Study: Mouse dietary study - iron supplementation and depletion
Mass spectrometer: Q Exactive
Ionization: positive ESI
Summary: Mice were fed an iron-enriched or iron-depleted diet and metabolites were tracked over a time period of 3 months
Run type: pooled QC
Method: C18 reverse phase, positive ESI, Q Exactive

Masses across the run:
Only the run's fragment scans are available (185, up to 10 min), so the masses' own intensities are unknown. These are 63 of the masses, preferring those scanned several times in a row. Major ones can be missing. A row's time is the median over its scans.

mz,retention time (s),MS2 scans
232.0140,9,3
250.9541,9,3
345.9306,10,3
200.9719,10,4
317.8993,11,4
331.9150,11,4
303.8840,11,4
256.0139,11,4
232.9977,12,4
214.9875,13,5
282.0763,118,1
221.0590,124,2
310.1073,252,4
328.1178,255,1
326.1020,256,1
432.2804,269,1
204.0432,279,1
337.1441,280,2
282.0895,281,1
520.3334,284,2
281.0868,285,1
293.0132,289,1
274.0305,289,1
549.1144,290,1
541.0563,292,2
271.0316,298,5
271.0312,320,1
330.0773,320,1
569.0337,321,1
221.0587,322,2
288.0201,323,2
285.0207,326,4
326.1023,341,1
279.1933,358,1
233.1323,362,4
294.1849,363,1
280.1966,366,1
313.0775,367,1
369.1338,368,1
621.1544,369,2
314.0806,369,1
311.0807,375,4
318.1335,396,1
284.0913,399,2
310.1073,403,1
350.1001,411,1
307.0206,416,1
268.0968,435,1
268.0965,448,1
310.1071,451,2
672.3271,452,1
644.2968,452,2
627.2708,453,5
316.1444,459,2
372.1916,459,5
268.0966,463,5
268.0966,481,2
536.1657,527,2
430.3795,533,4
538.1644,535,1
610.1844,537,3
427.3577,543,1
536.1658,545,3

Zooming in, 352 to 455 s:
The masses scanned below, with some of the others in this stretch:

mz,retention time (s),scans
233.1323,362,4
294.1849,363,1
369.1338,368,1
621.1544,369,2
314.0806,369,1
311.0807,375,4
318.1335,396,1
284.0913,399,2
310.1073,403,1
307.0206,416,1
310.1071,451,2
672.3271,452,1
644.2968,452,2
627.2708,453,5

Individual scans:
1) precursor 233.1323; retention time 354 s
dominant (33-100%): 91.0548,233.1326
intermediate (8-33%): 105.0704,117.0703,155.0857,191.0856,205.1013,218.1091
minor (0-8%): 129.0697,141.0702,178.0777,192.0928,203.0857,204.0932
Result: Ion formula C18H17+; adduct and structure open. (p = 1.00).
Peak assignments:
  91.0548: C7H7+
  105.0704: C8H9+
  117.0703: C9H9+
  129.0697: C10H9+
  141.0702: C11H9+ (C7H8 lost)
  155.0857: C12H11+ (C6H6 lost)
  191.0856: C15H11+ (C3H6 lost)
  203.0857: C16H11+ (C2H6 lost)
  204.0932: C16H12+•
  205.1013: C16H13+ (C2H4 lost)
  218.1091: C17H14+•
  233.1326: C18H17+ precursor

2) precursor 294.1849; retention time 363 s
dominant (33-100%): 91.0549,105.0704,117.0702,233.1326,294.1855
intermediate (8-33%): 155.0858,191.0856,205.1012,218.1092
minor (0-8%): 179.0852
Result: Ion formula C20H24NO+; adduct and structure open. (p = 1.00).
Peak assignments:
  91.0549: C7H7+
  105.0704: C8H9+
  117.0702: C9H9+
  155.0858: C12H11+
  179.0852: C14H11+
  191.0856: C15H11+
  205.1012: C16H13+ (C4H11NO lost)
  233.1326: C18H17+ (C2H7NO lost)
  294.1855: C20H24NO+ precursor

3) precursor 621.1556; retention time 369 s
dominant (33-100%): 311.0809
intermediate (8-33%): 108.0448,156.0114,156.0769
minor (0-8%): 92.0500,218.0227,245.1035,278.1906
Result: Ion formula C24H29N8O8S2+; adduct and structure open. (p = 0.98). Likely class: Benzene and substituted derivatives.
Peak assignments:
  92.0500: C6H6N+
  108.0448: C6H6NO+
  156.0114: C6H6NO2S+
  156.0769: C6H10N3O2+

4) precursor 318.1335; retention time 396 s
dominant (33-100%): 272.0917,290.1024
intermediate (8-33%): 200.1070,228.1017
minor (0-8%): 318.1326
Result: Ion C17H20NO5+, likely [M+H]+ of C17H19NO5; structure open. (p = 0.86).
Peak assignments:
  200.1070: C13H14NO+
  228.1017: C14H14NO2+ (C3H6O3 lost)
  272.0917: C15H14NO4+ (C2H6O lost)
  290.1024: C15H16NO5+ (C2H4 lost)
  318.1326: C17H20NO5+ precursor

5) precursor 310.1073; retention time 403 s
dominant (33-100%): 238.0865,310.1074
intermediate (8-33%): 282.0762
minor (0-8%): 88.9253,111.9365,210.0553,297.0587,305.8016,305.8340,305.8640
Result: Ion formula C18H16NO4+; adduct and structure open. (p = 0.98).
Candidates for C18H15NO4 [M+H]+, with the chance of each:
  ethyl 4-(1,3-dioxo-4H-isoquinolin-2-yl)benzoate, CCOC(=O)c1ccc(N2C(=O)Cc3ccccc3C2=O)cc1, p=4%
  ethyl 2-(4-hydroxyphenyl)-4-oxoquinoline-1-carboxylate, CCOC(=O)n1c(-c2ccc(O)cc2)cc(=O)c2ccccc21, p=3%
  ethyl N-(2-oxo-3-phenylchromen-7-yl)carbamate, CCOC(=O)Nc1ccc2cc(-c3ccccc3)c(=O)oc2c1, p=3%
  none of these, p=90%
Peak assignments:
  210.0553: C13H8NO2+
  238.0865: C15H12NO2+ (C3H4O2 lost)
  282.0762: C16H12NO4+ (C2H4 lost)
  310.1074: C18H16NO4+ precursor

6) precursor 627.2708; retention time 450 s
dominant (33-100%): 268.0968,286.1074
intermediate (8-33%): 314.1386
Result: Ion formula C36H39N2O8+; adduct and structure open. (p = 0.99). Likely class: Coumarins and derivatives.
Peak assignments:
  268.0968: C16H14NO3+
  286.1074: C16H16NO4+
  314.1386: C18H20NO4+

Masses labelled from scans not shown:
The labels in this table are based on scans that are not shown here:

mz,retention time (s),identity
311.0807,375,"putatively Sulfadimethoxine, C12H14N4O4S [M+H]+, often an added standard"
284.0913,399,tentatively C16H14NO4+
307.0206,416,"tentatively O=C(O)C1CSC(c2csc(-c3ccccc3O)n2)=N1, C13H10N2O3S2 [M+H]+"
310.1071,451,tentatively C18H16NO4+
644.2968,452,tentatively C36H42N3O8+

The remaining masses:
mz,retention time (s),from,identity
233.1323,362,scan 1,C18H17+
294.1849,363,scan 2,C20H24NO+
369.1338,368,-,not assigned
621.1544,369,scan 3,C24H29N8O8S2+
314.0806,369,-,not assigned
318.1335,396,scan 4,probably C17H19NO5 [M+H]+
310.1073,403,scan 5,C18H16NO4+
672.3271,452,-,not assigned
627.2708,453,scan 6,C36H39N2O8+